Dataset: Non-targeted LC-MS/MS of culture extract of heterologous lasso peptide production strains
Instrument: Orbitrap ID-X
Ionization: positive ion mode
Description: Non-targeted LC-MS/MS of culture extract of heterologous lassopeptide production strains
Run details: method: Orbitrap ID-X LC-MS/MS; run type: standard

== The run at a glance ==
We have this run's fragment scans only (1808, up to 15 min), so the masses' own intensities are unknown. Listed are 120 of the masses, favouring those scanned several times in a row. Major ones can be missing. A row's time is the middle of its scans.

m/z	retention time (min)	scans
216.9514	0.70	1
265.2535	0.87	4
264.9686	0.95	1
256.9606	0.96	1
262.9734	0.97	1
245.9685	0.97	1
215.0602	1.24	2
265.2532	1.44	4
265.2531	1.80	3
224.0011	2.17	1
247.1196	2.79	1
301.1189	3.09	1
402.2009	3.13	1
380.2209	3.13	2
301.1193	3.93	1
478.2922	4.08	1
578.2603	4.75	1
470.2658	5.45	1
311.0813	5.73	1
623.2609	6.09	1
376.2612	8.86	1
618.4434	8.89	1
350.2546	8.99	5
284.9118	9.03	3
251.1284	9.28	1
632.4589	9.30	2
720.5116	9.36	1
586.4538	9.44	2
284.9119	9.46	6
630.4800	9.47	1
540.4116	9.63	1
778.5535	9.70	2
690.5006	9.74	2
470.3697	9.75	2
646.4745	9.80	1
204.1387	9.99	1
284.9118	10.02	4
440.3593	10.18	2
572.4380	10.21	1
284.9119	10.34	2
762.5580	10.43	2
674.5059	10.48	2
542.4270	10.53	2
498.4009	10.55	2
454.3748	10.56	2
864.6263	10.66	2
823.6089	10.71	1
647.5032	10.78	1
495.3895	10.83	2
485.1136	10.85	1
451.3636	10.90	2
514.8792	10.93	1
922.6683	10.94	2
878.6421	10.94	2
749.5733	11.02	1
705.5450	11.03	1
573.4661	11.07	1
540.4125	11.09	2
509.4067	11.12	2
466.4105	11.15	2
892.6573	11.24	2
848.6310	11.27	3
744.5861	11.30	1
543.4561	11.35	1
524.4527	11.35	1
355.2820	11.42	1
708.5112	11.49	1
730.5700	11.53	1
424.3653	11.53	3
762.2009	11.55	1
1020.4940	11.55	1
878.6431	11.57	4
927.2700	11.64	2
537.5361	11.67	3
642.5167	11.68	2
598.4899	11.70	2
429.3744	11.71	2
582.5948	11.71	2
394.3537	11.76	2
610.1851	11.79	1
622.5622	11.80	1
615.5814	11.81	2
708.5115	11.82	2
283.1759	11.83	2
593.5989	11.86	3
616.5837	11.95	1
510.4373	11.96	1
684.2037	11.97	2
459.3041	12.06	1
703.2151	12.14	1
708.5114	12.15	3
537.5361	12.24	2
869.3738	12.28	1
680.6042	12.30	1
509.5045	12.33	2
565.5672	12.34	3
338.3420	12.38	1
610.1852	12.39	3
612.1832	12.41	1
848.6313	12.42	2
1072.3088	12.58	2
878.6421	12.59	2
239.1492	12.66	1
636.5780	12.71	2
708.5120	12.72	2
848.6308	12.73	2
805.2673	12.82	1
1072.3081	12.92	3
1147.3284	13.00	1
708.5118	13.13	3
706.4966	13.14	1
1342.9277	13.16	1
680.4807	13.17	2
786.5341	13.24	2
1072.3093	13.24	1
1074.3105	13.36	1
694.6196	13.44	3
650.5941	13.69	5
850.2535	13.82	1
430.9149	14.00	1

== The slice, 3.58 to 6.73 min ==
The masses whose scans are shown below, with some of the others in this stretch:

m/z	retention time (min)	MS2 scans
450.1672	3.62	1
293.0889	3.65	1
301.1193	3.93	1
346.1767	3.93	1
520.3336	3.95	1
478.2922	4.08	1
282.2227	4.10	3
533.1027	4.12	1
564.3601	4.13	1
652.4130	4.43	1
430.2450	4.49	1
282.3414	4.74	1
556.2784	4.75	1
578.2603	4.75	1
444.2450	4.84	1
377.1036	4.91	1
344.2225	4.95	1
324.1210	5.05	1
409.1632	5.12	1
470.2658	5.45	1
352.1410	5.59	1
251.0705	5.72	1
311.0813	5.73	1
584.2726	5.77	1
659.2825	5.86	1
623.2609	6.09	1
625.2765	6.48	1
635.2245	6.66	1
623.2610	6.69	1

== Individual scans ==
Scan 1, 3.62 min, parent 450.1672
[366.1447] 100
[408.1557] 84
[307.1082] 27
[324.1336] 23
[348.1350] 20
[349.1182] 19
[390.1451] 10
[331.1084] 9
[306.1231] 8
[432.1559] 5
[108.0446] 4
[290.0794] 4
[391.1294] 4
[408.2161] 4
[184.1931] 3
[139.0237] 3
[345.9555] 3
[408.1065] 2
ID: C24H24N3O6+; most likely C24H23N3O6 as [M+H]+. No structure assigned. Class: Benzene and substituted derivatives.
Chance of each structure for C24H23N3O6 [M+H]+:
10% CC(=O)Nc1ccc(O)c(-c2cc(NC(C)=O)cc(-c3cc(NC(C)=O)ccc3O)c2O)c1
90% something else
Assigned peaks:
108.0446 C6H6NO+
306.1231 C18H16N3O2+
307.1082 C18H15N2O3+
324.1336 C18H18N3O3+
331.1084 C20H15N2O3+
348.1350 C20H18N3O3+
349.1182 C20H17N2O4+
366.1447 C20H20N3O4+ (C4H4O2 lost)
390.1451 C22H20N3O4+ (C2H4O2 lost)
408.1557 C22H22N3O5+ (C2H2O lost)
432.1559 C24H22N3O5+ (H2O lost)

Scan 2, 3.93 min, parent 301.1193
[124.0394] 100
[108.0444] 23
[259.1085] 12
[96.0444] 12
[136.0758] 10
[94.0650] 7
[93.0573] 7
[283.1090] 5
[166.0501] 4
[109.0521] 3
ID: C16H17N2O4+; most likely C16H16N2O4 as [M+H]+. No structure assigned. Class: Benzene and substituted derivatives.
Chance of each structure for C16H16N2O4 [M+H]+:
17% N-[4-(5-acetamido-2-hydroxyphenoxy)phenyl]acetamide, CC(=O)Nc1ccc(Oc2cc(NC(C)=O)ccc2O)cc1
13% N-[4-(4-acetamido-2-hydroxyphenoxy)phenyl]acetamide, CC(=O)Nc1ccc(Oc2ccc(NC(C)=O)cc2O)cc1
3% CC(=O)Nc1ccc(Oc2ccc(NC(C)=O)c(O)c2)cc1 (in silico)
67% something else
Assigned peaks:
94.0650 C6H8N+
96.0444 C5H6NO+
108.0444 C6H6NO+
124.0394 C6H6NO2+
136.0758 C8H10NO+
166.0501 C8H8NO3+
259.1085 C14H15N2O3+ (C2H2O lost)
283.1090 C16H15N2O3+ (H2O lost)

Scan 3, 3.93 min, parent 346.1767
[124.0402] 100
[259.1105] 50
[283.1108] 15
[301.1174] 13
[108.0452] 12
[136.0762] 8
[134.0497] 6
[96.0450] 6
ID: C18H24N3O4+; most likely C18H20N2O4 as [M+NH4]+. No structure assigned. Class: Benzene and substituted derivatives.
Assigned peaks:
96.0450 C5H6NO+
108.0452 C6H6NO+
124.0402 C6H6NO2+
136.0762 C8H10NO+
259.1105 C17H13N3+•
301.1174 C16H17N2O4+ (C2H7N lost)

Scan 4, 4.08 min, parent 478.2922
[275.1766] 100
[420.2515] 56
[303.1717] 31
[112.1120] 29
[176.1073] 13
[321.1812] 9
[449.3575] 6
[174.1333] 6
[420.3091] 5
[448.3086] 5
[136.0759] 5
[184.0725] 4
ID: Low-mass fragments fit 136.0759 C8H10NO+, 112.1120 C7H14N+. Tentative formulas, best first: C23H45NO7P+ 0.31; C25H40N3O6+ 0.09. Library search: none.

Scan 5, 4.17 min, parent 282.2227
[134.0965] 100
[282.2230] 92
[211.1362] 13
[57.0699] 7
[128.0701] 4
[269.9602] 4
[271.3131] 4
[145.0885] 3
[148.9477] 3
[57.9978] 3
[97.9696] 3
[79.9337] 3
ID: Tentatively N-phenyl-4-(2,4,4-trimethylpentan-2-yl)aniline, CC(C)(C)CC(C)(C)c1ccc(Nc2ccccc2)cc1 (C20H27N, [M+H]+). Class: Benzene and substituted derivatives.
Chance of each structure for C20H27N [M+H]+:
54% N-phenyl-4-(2,4,4-trimethylpentan-2-yl)aniline, CC(C)(C)CC(C)(C)c1ccc(Nc2ccccc2)cc1
10% DBDPA, CC(C)(C)c1ccc(Nc2ccc(C(C)(C)C)cc2)cc1
6% 4-(2-methylheptan-2-yl)-N-phenylaniline, CCCCCC(C)(C)c1ccc(Nc2ccccc2)cc1
30% something else
Assigned peaks:
57.0699 C4H9+
134.0965 C9H12N+
211.1362 C15H17N+•
282.2230 C20H28N+ precursor

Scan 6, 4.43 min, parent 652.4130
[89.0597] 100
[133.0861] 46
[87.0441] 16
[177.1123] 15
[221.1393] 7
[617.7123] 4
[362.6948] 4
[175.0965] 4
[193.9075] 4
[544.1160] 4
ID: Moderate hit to HO-PEG14-OH, OCCOCCOCCOCCOCCOCCOCCOCCOCCOCCOCCOCCOCCOCCO; C28H58O15 as [M+NH4]+. The formula is firmer than the structure.
Assigned peaks:
87.0441 C4H7O2+
89.0597 C4H9O2+
175.0965 C8H15O4+
221.1393 C10H21O5+

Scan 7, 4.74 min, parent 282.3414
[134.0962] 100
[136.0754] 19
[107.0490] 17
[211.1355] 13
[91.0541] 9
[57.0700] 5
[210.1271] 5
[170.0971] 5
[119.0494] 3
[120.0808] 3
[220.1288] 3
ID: Low-mass fragments fit 57.0700 C4H9+. Formula: undetermined. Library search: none.

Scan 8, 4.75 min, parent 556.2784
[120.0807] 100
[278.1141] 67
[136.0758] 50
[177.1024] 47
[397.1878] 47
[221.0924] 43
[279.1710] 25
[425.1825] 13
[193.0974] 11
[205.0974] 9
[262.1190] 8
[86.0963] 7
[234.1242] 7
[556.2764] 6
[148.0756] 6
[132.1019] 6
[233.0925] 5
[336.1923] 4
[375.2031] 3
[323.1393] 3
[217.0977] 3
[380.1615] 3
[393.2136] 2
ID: Putatively Leu-enkephalin (C28H37N5O7, [M+H]+): c1(CC(N)C(=O)NCC(=O)NCC(=O)NC(Cc2ccccc2)C(=O)NC(CC(C)C)C(=O)O)ccc(O)cc1 No standard was run, so an isomer is possible. (Carboxylic acids and derivatives).
Assigned peaks:
86.0963 C5H12N+
120.0807 C8H10N+
132.1019 C6H14NO2+
136.0758 C8H10NO+
148.0756 C9H10NO+
193.0974 C10H13N2O2+
205.0974 C11H13N2O2+
217.0977 C12H13N2O2+
221.0924 C11H13N2O3+
233.0925 C12H13N2O3+
234.1242 C12H16N3O2+
262.1190 C13H16N3O3+
278.1141 C13H16N3O4+
279.1710 C15H23N2O3+
323.1393 C19H19N2O3+
375.2031 C19H27N4O4+
380.1615 C21H22N3O4+
397.1878 C21H25N4O4+
425.1825 C22H25N4O5+
556.2764 C28H38N5O7+ precursor

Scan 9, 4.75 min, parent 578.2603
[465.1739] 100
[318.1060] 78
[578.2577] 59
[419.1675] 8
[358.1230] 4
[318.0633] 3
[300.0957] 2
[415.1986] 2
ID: Comes out with scan 8, and the two masses fit one molecule, C28H37N5O7, as [M+H]+ there and [M+Na]+ here. [M+Na]+ of C28H37N5O7: Leu-enkephalin, CC(C)CC(NC(=O)C(Cc1ccccc1)NC(=O)CNC(=O)CNC(=O)C(N)Cc1ccc(O)cc1)C(=O)O, or an isomer much like it. Class: Polypeptides. This ion alone may not settle the call.
Assigned peaks:
419.1675 C21H24N4NaO4+
465.1739 C22H26N4NaO6+
578.2577 C28H37N5NaO7+ precursor

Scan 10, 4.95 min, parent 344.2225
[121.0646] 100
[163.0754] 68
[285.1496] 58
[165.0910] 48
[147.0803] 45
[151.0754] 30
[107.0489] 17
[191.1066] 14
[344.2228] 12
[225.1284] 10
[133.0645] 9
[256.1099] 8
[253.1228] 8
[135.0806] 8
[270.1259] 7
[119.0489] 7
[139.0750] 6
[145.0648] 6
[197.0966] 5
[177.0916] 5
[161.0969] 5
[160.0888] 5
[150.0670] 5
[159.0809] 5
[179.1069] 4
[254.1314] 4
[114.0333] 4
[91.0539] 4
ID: Best ion formula, uncertain: C21H30NO3+.
Assigned peaks:
107.0489 C7H7O+
119.0489 C8H7O+
121.0646 C8H9O+
133.0645 C9H9O+
135.0806 C9H11O+
139.0750 C8H11O2+
145.0648 C10H9O+
147.0803 C10H11O+
151.0754 C9H11O2+
159.0809 C11H11O+
161.0969 C11H13O+
163.0754 C10H11O2+
165.0910 C10H13O2+
177.0916 C11H13O2+
179.1069 C11H15O2+
191.1066 C12H15O2+
197.0966 C14H13O+
225.1284 C16H17O+
285.1496 C18H21O3+ (C3H9N lost)
344.2228 C21H30NO3+ precursor

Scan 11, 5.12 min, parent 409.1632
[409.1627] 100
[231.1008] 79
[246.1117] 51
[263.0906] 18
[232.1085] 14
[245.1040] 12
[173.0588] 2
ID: Formula: undetermined. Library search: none.

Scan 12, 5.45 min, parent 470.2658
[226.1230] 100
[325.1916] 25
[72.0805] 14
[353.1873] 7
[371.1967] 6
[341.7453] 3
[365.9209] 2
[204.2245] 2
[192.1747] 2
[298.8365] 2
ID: C26H36N3O5+; most likely C26H35N3O5 as [M+H]+. No structure assigned. Class: Polypeptides.
Assigned peaks:
72.0805 C4H10N+
226.1230 C15H16NO+
325.1916 C20H25N2O2+
353.1873 C21H25N2O3+
371.1967 C21H27N2O4+ (C5H9NO lost)

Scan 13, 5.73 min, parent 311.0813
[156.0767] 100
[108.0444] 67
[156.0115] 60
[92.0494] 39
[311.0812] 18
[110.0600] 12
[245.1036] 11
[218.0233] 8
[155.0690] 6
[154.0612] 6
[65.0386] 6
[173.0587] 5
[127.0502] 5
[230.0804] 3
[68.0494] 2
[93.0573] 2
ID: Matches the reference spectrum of Sulfadimethoxine. Formula C12H14N4O4S, ion [M+H]+, structure COc1cc(NS(=O)(=O)c2ccc(N)cc2)nc(OC)n1. Could also be Sulfadoxine (COc1ncnc(NS(=O)(=O)c2ccc(N)cc2)c1OC). Compound class: Benzenoids > Benzene and substituted derivatives.
Assigned peaks:
65.0386 C5H5+
68.0494 C4H6N+
92.0494 C6H6N+
108.0444 C6H6NO+
110.0600 C6H8NO+
127.0502 C5H7N2O2+
154.0612 C6H8N3O2+
156.0115 C6H6NO2S+
156.0767 C6H10N3O2+
218.0233 C6H8N3O4S+ (C6H7N lost)
245.1036 C12H13N4O2+ (H2O2S lost)
311.0812 C12H15N4O4S+ precursor

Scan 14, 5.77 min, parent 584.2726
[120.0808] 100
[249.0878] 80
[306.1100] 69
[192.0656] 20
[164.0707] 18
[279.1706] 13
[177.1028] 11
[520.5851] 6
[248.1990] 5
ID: C29H38N5O8+; most likely C29H37N5O8 as [M+H]+. No structure assigned. Class: Polypeptides.
Chance of each structure for C29H37N5O8 [M+H]+:
10% CC(C)CC(NC(=O)C(Cc1ccccc1)NC(=O)CNC(=O)CNC(=O)C(Cc1ccc(O)cc1)NC=O)C(=O)O (in silico)
90% something else
Assigned peaks:
120.0808 C8H10N+
164.0707 C9H10NO2+
192.0656 C10H10NO3+
249.0878 C12H13N2O4+
279.1706 C15H23N2O3+

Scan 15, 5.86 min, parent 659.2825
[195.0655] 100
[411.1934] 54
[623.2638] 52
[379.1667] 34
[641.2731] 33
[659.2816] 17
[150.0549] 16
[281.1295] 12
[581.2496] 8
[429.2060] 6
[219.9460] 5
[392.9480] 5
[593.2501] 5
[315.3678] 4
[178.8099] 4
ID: Tentative formulas, best first: C36H44NaO10+ 0.57. Top candidate: [M+Na]+ of C36H44O10. Under C36H44NaO10+: fragments: 641.2731 C36H42NaO9+, 581.2496 C34H38NaO7+, 429.2060 C28H29O4+, 379.1667 C25H24NaO2+, 195.0655 C10H11O4+. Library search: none.

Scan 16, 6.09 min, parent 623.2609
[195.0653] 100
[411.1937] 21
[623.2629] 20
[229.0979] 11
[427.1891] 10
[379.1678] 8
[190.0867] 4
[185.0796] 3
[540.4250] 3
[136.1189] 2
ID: C33H39N2O10+; most likely C33H38N2O10 as [M+H]+. No structure assigned.
Assigned peaks:
190.0867 C11H12NO2+
195.0653 C10H11O4+
229.0979 C13H13N2O2+
379.1678 C27H23O2+
411.1937 C28H27O3+
427.1891 C28H27O4+
623.2629 C33H39N2O10+ precursor

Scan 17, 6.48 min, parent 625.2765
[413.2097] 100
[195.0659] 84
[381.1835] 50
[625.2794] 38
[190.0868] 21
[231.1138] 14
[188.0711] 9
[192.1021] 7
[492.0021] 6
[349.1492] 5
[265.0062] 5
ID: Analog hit: Deserpidine | COC(=O)C1C2CC3c4[nH]c5ccccc5c4CCN3CC2CC(OC(=O)c2cc(OC)c(OC)c(OC)c2)C1OC | [M+H]+ | delta +46.0055 | +CH2O2. Ion C33H41N2O10+, neutral C33H40N2O10. The formula is firmer than the structure.
Assigned peaks:
190.0868 C11H12NO2+
192.1021 C11H14NO2+
195.0659 C10H11O4+
231.1138 C13H15N2O2+
381.1835 C27H25O2+
413.2097 C28H29O3+
625.2794 C33H41N2O10+ precursor

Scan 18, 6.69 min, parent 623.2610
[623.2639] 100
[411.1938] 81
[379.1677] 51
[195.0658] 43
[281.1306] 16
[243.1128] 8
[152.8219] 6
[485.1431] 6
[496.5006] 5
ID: C33H39N2O10+; most likely C33H38N2O10 as [M+H]+. No structure assigned. Class: Corynanthean-type alkaloids.
Chance of each structure for C33H38N2O10 [M+H]+:
5% COC(=O)C1C2CC3c4[nH]c5cc(OC)c(O)cc5c4C=CN3CC2CC(OC(=O)c2cc(OC)c(OC)c(OC)c2)C1OC (in silico)
3% COC(=O)C1C2CC3c4[nH]c5cc(OC)cc(O)c5c4C=CN3CC2CC(OC(=O)c2cc(OC)c(OC)c(OC)c2)C1OC (in silico)
3% COC(=O)C1C2CC3c4[nH]c5c(O)c(OC)ccc5c4C=CN3CC2CC(OC(=O)c2cc(OC)c(OC)c(OC)c2)C1OC (in silico)
89% something else
Assigned peaks:
195.0658 C10H11O4+
243.1128 C14H15N2O2+
379.1677 C27H23O2+
411.1938 C28H27O3+
485.1431 C25H25O10+
623.2639 C33H39N2O10+ precursor

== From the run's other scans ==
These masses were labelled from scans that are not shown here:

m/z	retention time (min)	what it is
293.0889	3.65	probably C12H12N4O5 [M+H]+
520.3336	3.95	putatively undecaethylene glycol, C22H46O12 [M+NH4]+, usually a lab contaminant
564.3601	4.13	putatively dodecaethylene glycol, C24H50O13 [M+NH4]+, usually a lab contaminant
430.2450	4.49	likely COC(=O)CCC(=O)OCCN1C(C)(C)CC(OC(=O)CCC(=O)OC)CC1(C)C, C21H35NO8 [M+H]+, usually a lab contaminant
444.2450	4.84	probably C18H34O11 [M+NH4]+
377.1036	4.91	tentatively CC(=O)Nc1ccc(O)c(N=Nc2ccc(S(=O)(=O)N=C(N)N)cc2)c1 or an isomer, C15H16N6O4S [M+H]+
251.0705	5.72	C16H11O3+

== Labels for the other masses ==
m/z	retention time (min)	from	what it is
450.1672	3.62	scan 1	probably C24H23N3O6 [M+H]+
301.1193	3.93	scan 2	probably C16H16N2O4 [M+H]+
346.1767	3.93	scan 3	probably C18H20N2O4 [M+NH4]+
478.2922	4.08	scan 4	unassigned
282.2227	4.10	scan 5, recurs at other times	tentatively N-phenyl-4-(2,4,4-trimethylpentan-2-yl)aniline, C20H27N [M+H]+, usually a lab contaminant (perhaps background, or a peak's tail)
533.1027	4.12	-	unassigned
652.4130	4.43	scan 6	tentatively HO-PEG14-OH or an isomer, C28H58O15 [M+NH4]+, usually a lab contaminant
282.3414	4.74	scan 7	unassigned
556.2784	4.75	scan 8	putatively Leu-enkephalin or an isomer, C28H37N5O7 [M+H]+, often an added standard
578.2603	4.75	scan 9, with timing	probably [M+Na]+ of the molecule that gives 556.2784 (putatively Leu-enkephalin or an isomer), often an added standard
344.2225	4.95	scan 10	tentatively C21H30NO3+
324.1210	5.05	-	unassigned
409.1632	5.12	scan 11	unassigned
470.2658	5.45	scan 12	probably C26H35N3O5 [M+H]+
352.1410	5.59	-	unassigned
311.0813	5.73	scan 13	putatively Sulfadimethoxine or an isomer, C12H14N4O4S [M+H]+, often an added standard
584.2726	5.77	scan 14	probably C29H37N5O8 [M+H]+
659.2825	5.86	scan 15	unassigned
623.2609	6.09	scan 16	probably C33H38N2O10 [M+H]+
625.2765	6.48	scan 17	probably C33H40N2O10 [M+H]+
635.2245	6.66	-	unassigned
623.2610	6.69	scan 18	probably C33H38N2O10 [M+H]+

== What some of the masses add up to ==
- At 4.75 min, 2 masses probably come from one molecule, putatively Leu-enkephalin or an isomer (C28H37N5O7), often an added standard: 556.2784 [M+H]+ and 578.2603 [M+Na]+.